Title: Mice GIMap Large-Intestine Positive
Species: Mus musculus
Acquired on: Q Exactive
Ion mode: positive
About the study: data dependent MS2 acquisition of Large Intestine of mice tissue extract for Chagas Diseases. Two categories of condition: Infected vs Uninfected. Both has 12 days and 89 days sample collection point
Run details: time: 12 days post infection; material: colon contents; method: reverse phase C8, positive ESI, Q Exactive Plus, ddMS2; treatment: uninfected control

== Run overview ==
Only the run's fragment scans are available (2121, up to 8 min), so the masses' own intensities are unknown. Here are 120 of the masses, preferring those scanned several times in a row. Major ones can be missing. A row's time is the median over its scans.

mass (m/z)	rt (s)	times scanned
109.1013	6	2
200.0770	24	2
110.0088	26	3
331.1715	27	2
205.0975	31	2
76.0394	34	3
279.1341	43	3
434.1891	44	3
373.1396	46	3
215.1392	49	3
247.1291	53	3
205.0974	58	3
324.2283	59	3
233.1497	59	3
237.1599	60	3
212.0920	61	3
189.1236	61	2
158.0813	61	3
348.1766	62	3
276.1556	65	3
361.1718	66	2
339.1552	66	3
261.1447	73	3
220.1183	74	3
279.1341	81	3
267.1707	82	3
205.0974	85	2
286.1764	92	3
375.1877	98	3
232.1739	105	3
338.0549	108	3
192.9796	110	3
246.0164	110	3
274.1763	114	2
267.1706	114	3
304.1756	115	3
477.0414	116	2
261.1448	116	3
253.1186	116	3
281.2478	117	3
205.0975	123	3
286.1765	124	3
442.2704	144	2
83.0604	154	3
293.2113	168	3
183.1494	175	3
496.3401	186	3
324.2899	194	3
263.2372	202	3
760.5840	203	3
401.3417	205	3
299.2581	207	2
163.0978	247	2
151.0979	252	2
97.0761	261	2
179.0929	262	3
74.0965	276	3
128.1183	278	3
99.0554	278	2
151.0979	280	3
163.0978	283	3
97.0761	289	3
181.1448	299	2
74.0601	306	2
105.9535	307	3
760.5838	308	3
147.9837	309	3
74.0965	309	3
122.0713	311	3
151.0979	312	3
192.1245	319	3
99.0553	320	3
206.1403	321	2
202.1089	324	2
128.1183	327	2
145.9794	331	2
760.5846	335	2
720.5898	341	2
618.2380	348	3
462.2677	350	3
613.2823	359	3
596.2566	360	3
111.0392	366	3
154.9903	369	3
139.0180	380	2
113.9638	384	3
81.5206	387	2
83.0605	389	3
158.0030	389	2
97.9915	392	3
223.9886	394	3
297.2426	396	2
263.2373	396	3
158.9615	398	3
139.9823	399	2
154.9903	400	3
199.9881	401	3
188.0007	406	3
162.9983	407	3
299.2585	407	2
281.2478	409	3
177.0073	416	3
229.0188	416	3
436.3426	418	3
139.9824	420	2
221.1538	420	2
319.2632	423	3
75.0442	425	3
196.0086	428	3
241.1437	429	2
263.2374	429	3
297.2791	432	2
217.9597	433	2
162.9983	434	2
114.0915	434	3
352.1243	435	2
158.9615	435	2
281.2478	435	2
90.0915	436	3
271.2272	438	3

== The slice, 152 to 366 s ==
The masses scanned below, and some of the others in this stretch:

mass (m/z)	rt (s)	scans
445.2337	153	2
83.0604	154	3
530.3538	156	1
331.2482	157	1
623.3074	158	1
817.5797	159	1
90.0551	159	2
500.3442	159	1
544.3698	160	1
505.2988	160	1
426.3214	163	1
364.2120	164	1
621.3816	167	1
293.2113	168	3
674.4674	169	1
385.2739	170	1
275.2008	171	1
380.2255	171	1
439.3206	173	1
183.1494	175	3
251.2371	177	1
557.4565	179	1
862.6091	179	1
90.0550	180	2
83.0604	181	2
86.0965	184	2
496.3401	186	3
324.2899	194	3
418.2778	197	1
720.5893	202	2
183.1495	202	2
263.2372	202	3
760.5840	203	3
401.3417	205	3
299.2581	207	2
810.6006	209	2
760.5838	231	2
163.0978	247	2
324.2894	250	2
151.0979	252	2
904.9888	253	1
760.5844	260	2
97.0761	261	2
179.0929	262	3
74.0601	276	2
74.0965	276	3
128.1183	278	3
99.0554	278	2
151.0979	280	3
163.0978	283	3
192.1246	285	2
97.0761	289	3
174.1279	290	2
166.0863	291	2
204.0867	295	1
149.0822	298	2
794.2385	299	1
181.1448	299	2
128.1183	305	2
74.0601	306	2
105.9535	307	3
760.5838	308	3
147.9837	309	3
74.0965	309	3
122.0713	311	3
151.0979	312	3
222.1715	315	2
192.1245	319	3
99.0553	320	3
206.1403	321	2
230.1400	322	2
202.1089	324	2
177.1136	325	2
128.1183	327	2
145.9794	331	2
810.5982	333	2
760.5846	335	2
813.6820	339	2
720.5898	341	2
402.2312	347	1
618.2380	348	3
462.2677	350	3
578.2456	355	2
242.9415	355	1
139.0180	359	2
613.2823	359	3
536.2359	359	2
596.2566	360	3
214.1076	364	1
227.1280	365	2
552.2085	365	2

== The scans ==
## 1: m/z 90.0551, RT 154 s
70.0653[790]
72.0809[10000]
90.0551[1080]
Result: The ion is C3H8NO2+. Much of the strong signal is not assigned to this ion.

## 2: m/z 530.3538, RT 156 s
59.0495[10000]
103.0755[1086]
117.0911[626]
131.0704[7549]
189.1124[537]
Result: Ion formula probably C25H48N5O7+. Another ion of the same compound would help confirm this. (p = 0.72).
Peak formulas, by exact mass: 189.1124 = C9H17O4+ | 131.0704 = C6H11O3+ | 117.0911 = C6H13O2+ | 103.0755 = C5H11O2+ | 59.0495 = C3H7O+

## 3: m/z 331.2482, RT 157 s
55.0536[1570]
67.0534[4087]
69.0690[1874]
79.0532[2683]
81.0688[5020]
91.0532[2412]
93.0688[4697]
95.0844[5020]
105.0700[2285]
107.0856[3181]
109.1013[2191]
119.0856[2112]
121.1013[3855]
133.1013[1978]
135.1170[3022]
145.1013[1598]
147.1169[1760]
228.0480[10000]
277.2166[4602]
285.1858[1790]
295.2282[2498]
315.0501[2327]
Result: The ion is C18H35O5+. Another ion of the same compound would help confirm this.

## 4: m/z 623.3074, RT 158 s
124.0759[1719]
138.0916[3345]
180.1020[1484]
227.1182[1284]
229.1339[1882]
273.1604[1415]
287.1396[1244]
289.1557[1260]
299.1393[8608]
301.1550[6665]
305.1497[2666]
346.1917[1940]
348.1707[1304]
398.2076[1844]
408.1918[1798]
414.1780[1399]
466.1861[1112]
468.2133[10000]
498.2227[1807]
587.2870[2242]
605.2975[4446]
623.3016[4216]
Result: C33H43N4O8+; most likely C33H42N4O8 as [M+H]+. No structure assigned. (p = 0.92).
Peak formulas, by exact mass: 623.3016 = C33H43N4O8+ precursor | 605.2975 = C33H41N4O7+ loss of H2O | 587.2870 = C33H39N4O6+ loss of 2 H2O | 498.2227 = C26H32N3O7+ | 468.2133 = C25H30N3O6+ | 466.1861 = C26H28NO7+ | 414.1780 = C22H26N2O6+• | 408.1918 = C23H26N3O4+ | 398.2076 = C22H28N3O4+ | 348.1707 = C21H22N3O2+ | 346.1917 = C22H24N3O+ | 305.1497 = C16H21N2O4+ | 301.1550 = C17H21N2O3+ | 299.1393 = C17H19N2O3+ | 289.1557 = C16H21N2O3+ | 287.1396 = C16H19N2O3+ | 273.1604 = C16H21N2O2+ | 229.1339 = C14H17N2O+ | 227.1182 = C14H15N2O+ | 180.1020 = C10H14NO2+ | 138.0916 = C8H12NO+ | 124.0759 = C7H10NO+

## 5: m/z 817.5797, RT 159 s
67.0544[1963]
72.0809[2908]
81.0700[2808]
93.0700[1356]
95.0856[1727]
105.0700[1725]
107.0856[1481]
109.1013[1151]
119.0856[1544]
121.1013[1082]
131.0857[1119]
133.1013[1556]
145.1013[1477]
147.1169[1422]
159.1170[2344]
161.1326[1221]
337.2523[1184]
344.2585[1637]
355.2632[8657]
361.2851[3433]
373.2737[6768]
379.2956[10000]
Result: The ion is C48H81O10+. (p = 1.00).
Peak formulas, by exact mass: 373.2737 = C24H37O3+ | 355.2632 = C24H35O2+ | 337.2523 = C24H33O+ | 161.1326 = C12H17+ | 159.1170 = C12H15+ | 147.1169 = C11H15+ | 145.1013 = C11H13+ | 133.1013 = C10H13+ | 131.0857 = C10H11+ | 121.1013 = C9H13+ | 119.0856 = C9H11+ | 109.1013 = C8H13+ | 107.0856 = C8H11+ | 105.0700 = C8H9+ | 95.0856 = C7H11+ | 93.0700 = C7H9+ | 81.0700 = C6H9+ | 67.0544 = C5H7+
Ranked candidates for C24H40O5 [2M+H]+: Muricholic acid, CC(CCC(=O)O)C1CCC2C3C(O)C(O)C4CC(O)CCC4(C)C3CCC12C (0.28) | 3a,4b,7a-trihydroxy-5b-cholanoic acid, CC(CCC(=O)O)C1CCC2C3C(O)CC4C(O)C(O)CCC4(C)C3CCC12C (0.04) | 3beta,5alpha,6beta-Trihydroxycholan-24-oic Acid, CC(CCC(=O)O)C1CCC2C3CC(O)C4(O)CC(O)CCC4(C)C3CCC12C (0.03) | other (0.65)

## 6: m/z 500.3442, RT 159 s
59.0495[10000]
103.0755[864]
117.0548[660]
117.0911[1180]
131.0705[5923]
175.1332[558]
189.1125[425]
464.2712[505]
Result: Ion formula probably C23H50NO10+. This spectrum alone may not be enough to confirm it. (p = 0.52).
Peak formulas, by exact mass: 189.1125 = C9H17O4+ | 175.1332 = C9H19O3+ | 131.0705 = C6H11O3+ | 117.0911 = C6H13O2+ | 117.0548 = C5H9O3+ | 103.0755 = C5H11O2+ | 59.0495 = C3H7O+

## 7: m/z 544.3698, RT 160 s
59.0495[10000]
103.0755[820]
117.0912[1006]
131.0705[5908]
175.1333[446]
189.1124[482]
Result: Formula candidates: C25H54NO11+ 0.67. If right, neutral C25H50O11, [M+NH4]+. If C25H54NO11+: fragment formulas: 189.1124 C9H17O4+, 175.1333 C9H19O3+, 131.0705 C6H11O3+, 117.0912 C6H13O2+, 103.0755 C5H11O2+, 59.0495 C3H7O+.

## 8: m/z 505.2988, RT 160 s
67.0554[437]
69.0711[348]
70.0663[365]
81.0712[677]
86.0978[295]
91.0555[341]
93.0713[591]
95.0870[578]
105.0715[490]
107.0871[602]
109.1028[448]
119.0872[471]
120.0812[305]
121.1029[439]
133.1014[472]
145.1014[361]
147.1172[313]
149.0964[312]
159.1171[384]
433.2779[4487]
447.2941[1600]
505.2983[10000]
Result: Fragments with one fitting formula: 159.1171 C12H15+, 149.0964 C10H13O+, 147.1172 C11H15+, 145.1014 C11H13+, 133.1014 C10H13+, 120.0812 C8H10N+.

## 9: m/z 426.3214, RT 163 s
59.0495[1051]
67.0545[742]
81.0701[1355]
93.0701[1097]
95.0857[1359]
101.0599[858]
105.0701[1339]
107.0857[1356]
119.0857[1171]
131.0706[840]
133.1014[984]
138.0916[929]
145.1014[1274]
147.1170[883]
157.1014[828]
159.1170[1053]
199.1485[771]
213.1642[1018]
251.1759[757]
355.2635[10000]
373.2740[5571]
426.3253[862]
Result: Level 2: cholic acid | C24H40O5 | [M+NH4]+ | C1(O)CC2C(C(O)CC3CC(O)CCC32C)C2CCC(C(C)CCC(=O)O)C12C.
Peak formulas, by exact mass: 426.3253 = C24H44NO5+ precursor | 373.2740 = C24H37O3+ loss of 2 H2O + NH3 | 355.2635 = C24H35O2+ | 213.1642 = C16H21+ | 199.1485 = C15H19+ | 159.1170 = C12H15+ | 157.1014 = C12H13+ | 147.1170 = C11H15+ | 145.1014 = C11H13+ | 133.1014 = C10H13+ | 119.0857 = C9H11+ | 107.0857 = C8H11+ | 105.0701 = C8H9+ | 101.0599 = C5H9O2+ (*C(C)CCC(=O)O) | 95.0857 = C7H11+ | 93.0701 = C7H9+ | 81.0701 = C6H9+ | 67.0545 = C5H7+

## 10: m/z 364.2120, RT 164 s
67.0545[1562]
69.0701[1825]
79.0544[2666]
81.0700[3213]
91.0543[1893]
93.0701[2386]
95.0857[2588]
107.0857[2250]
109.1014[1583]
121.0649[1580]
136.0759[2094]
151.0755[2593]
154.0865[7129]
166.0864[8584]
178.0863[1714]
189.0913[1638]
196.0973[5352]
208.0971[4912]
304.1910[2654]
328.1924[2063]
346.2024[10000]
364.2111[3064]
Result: C20H30NO5+; most likely C20H29NO5 as [M+H]+. No structure assigned. (p = 0.75).
Peak formulas, by exact mass: 364.2111 = C20H30NO5+ precursor | 346.2024 = C20H28NO4+ loss of H2O | 304.1910 = C18H26NO3+ loss of C2H4O2 | 208.0971 = C11H14NO3+ | 196.0973 = C10H14NO3+ | 189.0913 = C12H13O2+ | 178.0863 = C10H12NO2+ | 166.0864 = C9H12NO2+ | 154.0865 = C8H12NO2+ | 151.0755 = C9H11O2+ | 136.0759 = C8H10NO+ | 121.0649 = C8H9O+ | 109.1014 = C8H13+ | 107.0857 = C8H11+ | 95.0857 = C7H11+ | 93.0701 = C7H9+ | 91.0543 = C7H7+ | 81.0700 = C6H9+ | 79.0544 = C6H7+ | 69.0701 = C5H9+ | 67.0545 = C5H7+

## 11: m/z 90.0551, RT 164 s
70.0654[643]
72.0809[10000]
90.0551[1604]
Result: The ion is C3H8NO2+. Much of the strong signal is not assigned to this ion.

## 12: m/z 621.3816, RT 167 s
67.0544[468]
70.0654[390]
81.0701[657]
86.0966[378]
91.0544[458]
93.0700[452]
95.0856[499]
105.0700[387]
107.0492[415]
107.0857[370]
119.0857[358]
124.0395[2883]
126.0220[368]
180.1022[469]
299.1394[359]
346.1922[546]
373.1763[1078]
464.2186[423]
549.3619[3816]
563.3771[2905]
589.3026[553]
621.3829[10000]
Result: Fragments with one fitting formula: 124.0395 C6H6NO2+, 119.0857 C9H11+, 107.0857 C8H11+, 107.0492 C7H7O+, 105.0700 C8H9+, 95.0856 C7H11+, 93.0700 C7H9+, 91.0544 C7H7+, 86.0966 C5H12N+, 81.0701 C6H9+, 70.0654 C4H8N+, 67.0544 C5H7+.

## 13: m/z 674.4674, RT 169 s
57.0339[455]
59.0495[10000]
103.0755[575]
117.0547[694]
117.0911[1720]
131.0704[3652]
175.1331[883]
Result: Ion formula probably C32H68NO13+. (p = 0.67).
Peak formulas, by exact mass: 175.1331 = C9H19O3+ | 131.0704 = C6H11O3+ | 117.0911 = C6H13O2+ | 117.0547 = C5H9O3+ | 103.0755 = C5H11O2+ | 59.0495 = C3H7O+ | 57.0339 = C3H5O+
Ranked candidates for C32H64O13 [M+NH4]+: CC(O)COC(C)COC(C)COC(C)COC(C)COC(C)COC(C)COC(C)COC(C)COC(C)COCC(=O)O (in silico) (0.13) | other (0.87)

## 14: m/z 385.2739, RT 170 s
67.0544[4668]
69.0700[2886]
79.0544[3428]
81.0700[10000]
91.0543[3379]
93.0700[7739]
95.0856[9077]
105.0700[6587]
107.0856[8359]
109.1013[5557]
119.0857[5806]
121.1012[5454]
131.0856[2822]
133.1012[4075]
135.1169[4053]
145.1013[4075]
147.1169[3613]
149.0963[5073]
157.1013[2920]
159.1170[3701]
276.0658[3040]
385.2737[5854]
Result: The ion is C25H37O3+. (p = 1.00).
Peak formulas, by exact mass: 385.2737 = C25H37O3+ precursor | 159.1170 = C12H15+ | 157.1013 = C12H13+ | 149.0963 = C10H13O+ | 147.1169 = C11H15+ | 145.1013 = C11H13+ | 135.1169 = C10H15+ | 133.1012 = C10H13+ | 131.0856 = C10H11+ | 121.1012 = C9H13+ | 119.0857 = C9H11+ | 109.1013 = C8H13+ | 107.0856 = C8H11+ | 105.0700 = C8H9+ | 95.0856 = C7H11+ | 93.0700 = C7H9+ | 91.0543 = C7H7+ | 81.0700 = C6H9+ | 79.0544 = C6H7+ | 69.0700 = C5H9+ | 67.0544 = C5H7+

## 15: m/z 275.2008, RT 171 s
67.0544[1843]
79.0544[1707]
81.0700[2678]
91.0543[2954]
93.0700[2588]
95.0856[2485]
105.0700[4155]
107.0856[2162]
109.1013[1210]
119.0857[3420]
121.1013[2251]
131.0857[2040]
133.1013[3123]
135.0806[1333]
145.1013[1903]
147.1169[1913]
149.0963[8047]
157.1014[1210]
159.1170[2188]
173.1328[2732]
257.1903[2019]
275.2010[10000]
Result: The ion is C18H27O2+. (p = 1.00).
Peak formulas, by exact mass: 275.2010 = C18H27O2+ precursor | 257.1903 = C18H25O+ loss of H2O | 173.1328 = C13H17+ | 159.1170 = C12H15+ | 157.1014 = C12H13+ | 149.0963 = C10H13O+ | 147.1169 = C11H15+ | 145.1013 = C11H13+ | 135.0806 = C9H11O+ | 133.1013 = C10H13+ | 131.0857 = C10H11+ | 121.1013 = C9H13+ | 119.0857 = C9H11+ | 109.1013 = C8H13+ | 107.0856 = C8H11+ | 105.0700 = C8H9+ | 95.0856 = C7H11+ | 93.0700 = C7H9+ | 91.0543 = C7H7+ | 81.0700 = C6H9+ | 79.0544 = C6H7+ | 67.0544 = C5H7+

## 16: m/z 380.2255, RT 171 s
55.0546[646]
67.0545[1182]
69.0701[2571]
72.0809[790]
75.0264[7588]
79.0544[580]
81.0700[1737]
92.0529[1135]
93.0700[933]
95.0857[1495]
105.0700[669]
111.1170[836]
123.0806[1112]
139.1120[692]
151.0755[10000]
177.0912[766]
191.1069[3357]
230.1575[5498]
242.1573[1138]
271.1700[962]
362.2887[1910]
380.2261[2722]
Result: C21H34NO3S+; most likely C21H33NO3S as [M+H]+. No structure assigned. (p = 0.96). Likely class: Benzopyrans.
Peak formulas, by exact mass: 380.2261 = C21H34NO3S+ precursor | 271.1700 = C18H23O2+ | 242.1573 = C13H24NOS+ | 230.1575 = C12H24NOS+ | 191.1069 = C12H15O2+ | 177.0912 = C11H13O2+ | 151.0755 = C9H11O2+ | 139.1120 = C9H15O+ | 123.0806 = C8H11O+ | 111.1170 = C8H15+ | 105.0700 = C8H9+ | 95.0857 = C7H11+ | 93.0700 = C7H9+ | 92.0529 = C3H10NS+ | 81.0700 = C6H9+ | 79.0544 = C6H7+ | 75.0264 = C3H7S+ | 72.0809 = C4H10N+ | 69.0701 = C5H9+ | 67.0545 = C5H7+ | 55.0546 = C4H7+
Ranked candidates for C21H33NO3S [M+H]+: CSCCNC(=O)C(C)CCCC1(C)CCc2cc(O)c(C)c(C)c2O1 (in silico) (0.21) | other (0.79)

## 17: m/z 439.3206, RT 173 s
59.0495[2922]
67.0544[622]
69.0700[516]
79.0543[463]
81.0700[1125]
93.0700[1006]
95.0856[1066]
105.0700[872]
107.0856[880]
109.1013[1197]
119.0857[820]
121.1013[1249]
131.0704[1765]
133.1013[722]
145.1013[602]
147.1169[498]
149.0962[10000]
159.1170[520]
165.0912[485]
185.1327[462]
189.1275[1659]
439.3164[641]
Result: The ion is C29H43O3+. (p = 0.98). Likely class: Prenol lipids.
Peak formulas, by exact mass: 439.3164 = C29H43O3+ precursor | 189.1275 = C13H17O+ | 185.1327 = C14H17+ | 165.0912 = C10H13O2+ | 159.1170 = C12H15+ | 149.0962 = C10H13O+ | 147.1169 = C11H15+ | 145.1013 = C11H13+ | 133.1013 = C10H13+ | 131.0704 = C6H11O3+ | 121.1013 = C9H13+ | 119.0857 = C9H11+ | 109.1013 = C8H13+ | 107.0856 = C8H11+ | 105.0700 = C8H9+ | 95.0856 = C7H11+ | 93.0700 = C7H9+ | 81.0700 = C6H9+ | 79.0543 = C6H7+ | 69.0700 = C5H9+ | 67.0544 = C5H7+ | 59.0495 = C3H7O+

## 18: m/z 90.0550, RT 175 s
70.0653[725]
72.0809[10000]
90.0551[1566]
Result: The ion is C3H8NO2+. Possibly formed in the source. Much of the strong signal is not assigned to this ion.

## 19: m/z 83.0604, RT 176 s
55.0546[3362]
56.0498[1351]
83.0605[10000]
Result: C4H7N2+; most likely C4H6N2 as [M+H]+. No structure assigned.

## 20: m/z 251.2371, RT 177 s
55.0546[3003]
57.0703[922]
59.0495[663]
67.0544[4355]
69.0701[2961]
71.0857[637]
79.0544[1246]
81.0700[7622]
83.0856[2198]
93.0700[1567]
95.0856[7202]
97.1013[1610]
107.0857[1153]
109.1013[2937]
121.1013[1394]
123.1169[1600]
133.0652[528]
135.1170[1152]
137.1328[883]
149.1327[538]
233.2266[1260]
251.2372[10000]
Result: The ion is C17H31O+. (p = 1.00).
Peak formulas, by exact mass: 251.2372 = C17H31O+ precursor | 233.2266 = C17H29+ loss of H2O | 149.1327 = C11H17+ | 137.1328 = C10H17+ | 135.1170 = C10H15+ | 123.1169 = C9H15+ | 121.1013 = C9H13+ | 109.1013 = C8H13+ | 107.0857 = C8H11+ | 97.1013 = C7H13+ | 95.0856 = C7H11+ | 93.0700 = C7H9+ | 83.0856 = C6H11+ | 81.0700 = C6H9+ | 79.0544 = C6H7+ | 71.0857 = C5H11+ | 69.0701 = C5H9+ | 67.0544 = C5H7+ | 59.0495 = C3H7O+ | 57.0703 = C4H9+ | 55.0546 = C4H7+

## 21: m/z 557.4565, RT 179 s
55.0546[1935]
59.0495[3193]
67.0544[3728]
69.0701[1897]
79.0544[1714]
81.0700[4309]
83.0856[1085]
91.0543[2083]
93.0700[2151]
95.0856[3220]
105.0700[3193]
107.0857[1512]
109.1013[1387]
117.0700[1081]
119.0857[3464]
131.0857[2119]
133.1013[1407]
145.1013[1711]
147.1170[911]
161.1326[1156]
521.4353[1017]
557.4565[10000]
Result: The ion is C36H61O4+. (p = 1.00).
Peak formulas, by exact mass: 557.4565 = C36H61O4+ precursor | 521.4353 = C36H57O2+ loss of 2 H2O | 161.1326 = C12H17+ | 147.1170 = C11H15+ | 145.1013 = C11H13+ | 133.1013 = C10H13+ | 131.0857 = C10H11+ | 119.0857 = C9H11+ | 117.0700 = C9H9+ | 109.1013 = C8H13+ | 107.0857 = C8H11+ | 105.0700 = C8H9+ | 95.0856 = C7H11+ | 93.0700 = C7H9+ | 91.0543 = C7H7+ | 83.0856 = C6H11+ | 81.0700 = C6H9+ | 79.0544 = C6H7+ | 69.0701 = C5H9+ | 67.0544 = C5H7+ | 59.0495 = C3H7O+ | 55.0546 = C4H7+

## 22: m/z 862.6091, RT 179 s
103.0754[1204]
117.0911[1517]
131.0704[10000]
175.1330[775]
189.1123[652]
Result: Ion formula probably C42H88NO16+. (p = 0.57).
Peak formulas, by exact mass: 189.1123 = C9H17O4+ | 175.1330 = C9H19O3+ | 131.0704 = C6H11O3+ | 117.0911 = C6H13O2+ | 103.0754 = C5H11O2+
Ranked candidates for C42H84O16 [M+NH4]+: CC(O)COC(C)COC(C)COC(C)COC(C)COC(C)COC(C)COC(C)COC(C)COC(C)COC(C)COC(C)COC(C)COC(C)C(=O)O (in silico) (0.08) | CC(O)COC(C)COC(C)COC(C)COC(C)COC(C)COC(C)COC(C)COC(C)COC(C)COC(C)COC(C)COC(C)COCCC(=O)O (0.05) | other (0.87)

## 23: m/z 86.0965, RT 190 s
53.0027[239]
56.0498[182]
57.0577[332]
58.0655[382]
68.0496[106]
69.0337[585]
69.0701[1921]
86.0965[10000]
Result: C5H12N+; most likely C5H11N as [M+H]+. No structure assigned. (p = 0.80).
Peak formulas, by exact mass: 86.0965 = C5H12N+ precursor | 69.0701 = C5H9+ loss of NH3 | 58.0655 = C3H8N+ loss of C2H4 | 56.0498 = C3H6N+ loss of C2H6
Ranked candidates for C5H11N [M+H]+: pentan-2-imine, CCCC(C)=N (0.11) | Piperidine, C1CCNCC1 (0.10) | other (0.79)

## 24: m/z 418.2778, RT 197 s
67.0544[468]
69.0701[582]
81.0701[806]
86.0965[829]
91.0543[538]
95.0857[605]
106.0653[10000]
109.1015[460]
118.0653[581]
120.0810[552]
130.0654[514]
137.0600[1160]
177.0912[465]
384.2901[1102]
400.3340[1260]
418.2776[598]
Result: Mass differences fit H2S to 384.2901. Formula candidates: C25H40NO2S+ 0.85. If right, neutral C25H39NO2S, [M+H]+. If C25H40NO2S+: fragments: 384.2901 C25H38NO2+, 177.0912 C11H13O2+, 137.0600 C8H9O2+, 130.0654 C9H8N+, 120.0810 C8H10N+, 118.0653 C8H8N+, 109.1015 C8H13+, 106.0653 C7H8N+, 95.0857 C7H11+, 91.0543 C7H7+, 86.0965 C5H12N+, 81.0701 C6H9+, 69.0701 C5H9+, 67.0544 C5H7+.

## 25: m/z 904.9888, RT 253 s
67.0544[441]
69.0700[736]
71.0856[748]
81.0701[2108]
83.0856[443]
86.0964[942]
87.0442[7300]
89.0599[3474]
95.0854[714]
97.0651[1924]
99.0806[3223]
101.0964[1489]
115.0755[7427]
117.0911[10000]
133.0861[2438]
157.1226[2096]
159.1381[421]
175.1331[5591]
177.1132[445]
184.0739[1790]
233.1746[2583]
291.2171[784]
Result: Fragments with one fitting formula: 157.1226 C9H17O2+, 133.0861 C6H13O3+, 117.0911 C6H13O2+, 115.0755 C6H11O2+, 101.0964 C6H13O+, 99.0806 C6H11O+, 97.0651 C6H9O+, 95.0854 C7H11+, 89.0599 C4H9O2+, 87.0442 C4H7O2+, 86.0964 C5H12N+, 81.0701 C6H9+, 71.0856 C5H11+, 69.0700 C5H9+. Commonly read as 133.0861 (polyethylene glycol unit), 89.0599 (polyethylene glycol unit), though other structures fit.

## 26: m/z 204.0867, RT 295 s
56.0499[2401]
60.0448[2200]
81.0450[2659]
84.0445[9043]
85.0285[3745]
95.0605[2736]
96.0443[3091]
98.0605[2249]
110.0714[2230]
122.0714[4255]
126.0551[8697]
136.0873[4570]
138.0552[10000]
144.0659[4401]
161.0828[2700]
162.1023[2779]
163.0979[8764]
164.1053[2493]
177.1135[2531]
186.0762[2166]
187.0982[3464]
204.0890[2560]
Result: [M+H-H2O]+ of C8H15NO6; a weak lead is N-acetylglucosamine, CC(=O)NC1C(O)OC(CO)C(O)C1O or something close to it.

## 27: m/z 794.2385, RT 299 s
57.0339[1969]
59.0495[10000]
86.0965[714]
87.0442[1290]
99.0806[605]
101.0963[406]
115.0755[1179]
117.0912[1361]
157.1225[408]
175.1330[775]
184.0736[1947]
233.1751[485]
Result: Fragments with one fitting formula: 117.0912 C6H13O2+, 115.0755 C6H11O2+, 99.0806 C6H11O+, 87.0442 C4H7O2+, 86.0965 C5H12N+, 59.0495 C3H7O+, 57.0339 C3H5O+.

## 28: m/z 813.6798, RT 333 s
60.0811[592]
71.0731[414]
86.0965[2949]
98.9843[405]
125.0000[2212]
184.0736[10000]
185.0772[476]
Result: Fragments with one fitting formula: 86.0965 C5H12N+, 60.0811 C3H10N+.

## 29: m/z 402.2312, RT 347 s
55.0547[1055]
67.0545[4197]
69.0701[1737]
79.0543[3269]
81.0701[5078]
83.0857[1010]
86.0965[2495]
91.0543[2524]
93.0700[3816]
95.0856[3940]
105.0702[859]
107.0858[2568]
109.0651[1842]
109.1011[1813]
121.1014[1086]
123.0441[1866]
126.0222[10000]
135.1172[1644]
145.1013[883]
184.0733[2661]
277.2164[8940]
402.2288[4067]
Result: A weak lead: FA 18:3;O amide of taurine, C20H35NO5S, [M+H]+. (p = 0.59).
Peak formulas, by exact mass: 402.2288 = C20H36NO5S+ precursor | 277.2164 = C18H29O2+ | 145.1013 = C11H13+ | 135.1172 = C10H15+ | 126.0222 = C2H8NO3S+ | 123.0441 = C7H7O2+ | 121.1014 = C9H13+ | 109.1011 = C8H13+ | 109.0651 = C7H9O+ | 107.0858 = C8H11+ | 105.0702 = C8H9+ | 95.0856 = C7H11+ | 93.0700 = C7H9+ | 91.0543 = C7H7+ | 86.0965 = C5H12N+ | 83.0857 = C6H11+ | 81.0701 = C6H9+ | 79.0543 = C6H7+ | 69.0701 = C5H9+ | 67.0545 = C5H7+ | 55.0547 = C4H7+

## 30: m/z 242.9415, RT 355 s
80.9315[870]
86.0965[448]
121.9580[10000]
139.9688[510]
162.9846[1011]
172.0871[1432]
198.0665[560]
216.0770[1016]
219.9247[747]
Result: Mass differences fit SO3 to 162.9846.

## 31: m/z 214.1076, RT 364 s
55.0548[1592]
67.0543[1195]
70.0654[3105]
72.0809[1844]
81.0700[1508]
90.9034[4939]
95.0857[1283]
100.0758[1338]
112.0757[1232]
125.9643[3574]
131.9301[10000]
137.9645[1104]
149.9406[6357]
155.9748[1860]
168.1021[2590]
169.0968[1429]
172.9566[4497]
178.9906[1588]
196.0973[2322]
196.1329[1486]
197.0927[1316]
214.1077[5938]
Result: Ion formula probably C10H16NO4+.

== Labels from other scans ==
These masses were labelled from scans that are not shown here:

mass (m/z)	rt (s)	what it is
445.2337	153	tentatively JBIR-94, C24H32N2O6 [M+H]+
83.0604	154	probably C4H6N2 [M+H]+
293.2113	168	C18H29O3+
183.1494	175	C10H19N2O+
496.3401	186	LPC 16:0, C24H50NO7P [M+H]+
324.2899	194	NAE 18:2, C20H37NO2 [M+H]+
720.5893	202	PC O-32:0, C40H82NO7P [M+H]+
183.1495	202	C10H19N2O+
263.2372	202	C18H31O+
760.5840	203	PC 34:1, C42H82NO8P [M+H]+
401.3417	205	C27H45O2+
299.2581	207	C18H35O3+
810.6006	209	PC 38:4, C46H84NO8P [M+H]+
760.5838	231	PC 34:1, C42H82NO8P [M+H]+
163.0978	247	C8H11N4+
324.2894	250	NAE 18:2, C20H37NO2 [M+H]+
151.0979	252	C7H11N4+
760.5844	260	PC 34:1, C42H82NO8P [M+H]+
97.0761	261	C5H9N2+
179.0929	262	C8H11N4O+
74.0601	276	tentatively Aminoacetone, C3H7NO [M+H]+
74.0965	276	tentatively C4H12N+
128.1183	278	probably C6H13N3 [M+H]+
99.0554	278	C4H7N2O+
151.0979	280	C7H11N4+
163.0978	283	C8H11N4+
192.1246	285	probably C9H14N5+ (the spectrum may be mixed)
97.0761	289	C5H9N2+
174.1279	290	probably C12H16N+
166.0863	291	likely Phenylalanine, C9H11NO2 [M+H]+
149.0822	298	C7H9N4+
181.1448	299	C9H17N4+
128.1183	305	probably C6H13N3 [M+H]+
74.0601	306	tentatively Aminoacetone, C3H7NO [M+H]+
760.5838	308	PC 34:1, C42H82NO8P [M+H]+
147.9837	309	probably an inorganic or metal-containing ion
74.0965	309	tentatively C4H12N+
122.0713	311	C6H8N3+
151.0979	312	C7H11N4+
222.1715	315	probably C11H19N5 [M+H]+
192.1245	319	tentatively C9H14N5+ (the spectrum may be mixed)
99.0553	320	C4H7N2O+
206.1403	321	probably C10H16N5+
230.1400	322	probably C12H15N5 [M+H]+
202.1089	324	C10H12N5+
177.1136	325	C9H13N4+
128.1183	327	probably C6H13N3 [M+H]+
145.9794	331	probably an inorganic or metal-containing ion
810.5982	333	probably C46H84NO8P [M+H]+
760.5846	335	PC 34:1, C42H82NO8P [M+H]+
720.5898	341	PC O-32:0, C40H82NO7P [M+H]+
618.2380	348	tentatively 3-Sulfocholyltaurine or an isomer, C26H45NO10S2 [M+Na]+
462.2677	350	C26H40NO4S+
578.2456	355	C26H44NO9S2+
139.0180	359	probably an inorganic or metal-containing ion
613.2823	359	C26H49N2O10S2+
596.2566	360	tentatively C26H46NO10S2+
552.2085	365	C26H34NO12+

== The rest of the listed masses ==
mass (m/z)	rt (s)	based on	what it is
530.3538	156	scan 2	tentatively C25H48N5O7+
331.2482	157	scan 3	probably C18H35O5+
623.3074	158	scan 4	probably C33H42N4O8 [M+H]+
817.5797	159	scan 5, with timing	probably [2M+H]+ of the molecule that gives 426.3214 (putatively cholic acid)
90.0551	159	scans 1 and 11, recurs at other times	probably C3H8NO2+ (the spectrum may be mixed) (perhaps background, or a peak's tail)
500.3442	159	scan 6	tentatively C23H50NO10+
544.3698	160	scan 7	no label
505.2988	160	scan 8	no label
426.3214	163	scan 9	putatively cholic acid, C24H40O5 [M+NH4]+
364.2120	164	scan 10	probably C20H29NO5 [M+H]+
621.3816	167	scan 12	no label
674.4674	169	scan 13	tentatively C32H68NO13+
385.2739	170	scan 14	C25H37O3+
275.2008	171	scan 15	C18H27O2+
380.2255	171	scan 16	probably C21H33NO3S [M+H]+
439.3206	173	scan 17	C29H43O3+
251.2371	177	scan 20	C17H31O+
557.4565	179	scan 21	C36H61O4+
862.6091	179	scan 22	tentatively C42H88NO16+
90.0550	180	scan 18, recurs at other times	probably C3H8NO2+ (the spectrum may be mixed) (perhaps background, or a peak's tail)
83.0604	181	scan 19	probably C4H6N2 [M+H]+
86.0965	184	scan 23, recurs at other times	probably C5H11N [M+H]+ (perhaps background, or a peak's tail)
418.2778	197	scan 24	no label
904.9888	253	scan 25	no label
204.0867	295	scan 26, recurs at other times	tentatively N-acetylglucosamine or an isomer, C8H15NO6 [M+H-H2O]+ (perhaps background, or a peak's tail)
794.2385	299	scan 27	no label
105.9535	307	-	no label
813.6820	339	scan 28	no label
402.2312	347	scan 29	tentatively FA 18:3;O amide of taurine, C20H35NO5S [M+H]+
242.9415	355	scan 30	no label
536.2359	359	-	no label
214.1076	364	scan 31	tentatively C10H16NO4+
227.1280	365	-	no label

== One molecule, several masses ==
- At 163 s, 2 masses probably come from one molecule, putatively cholic acid (C24H40O5): 426.3214 [M+NH4]+ and 817.5797 [2M+H]+.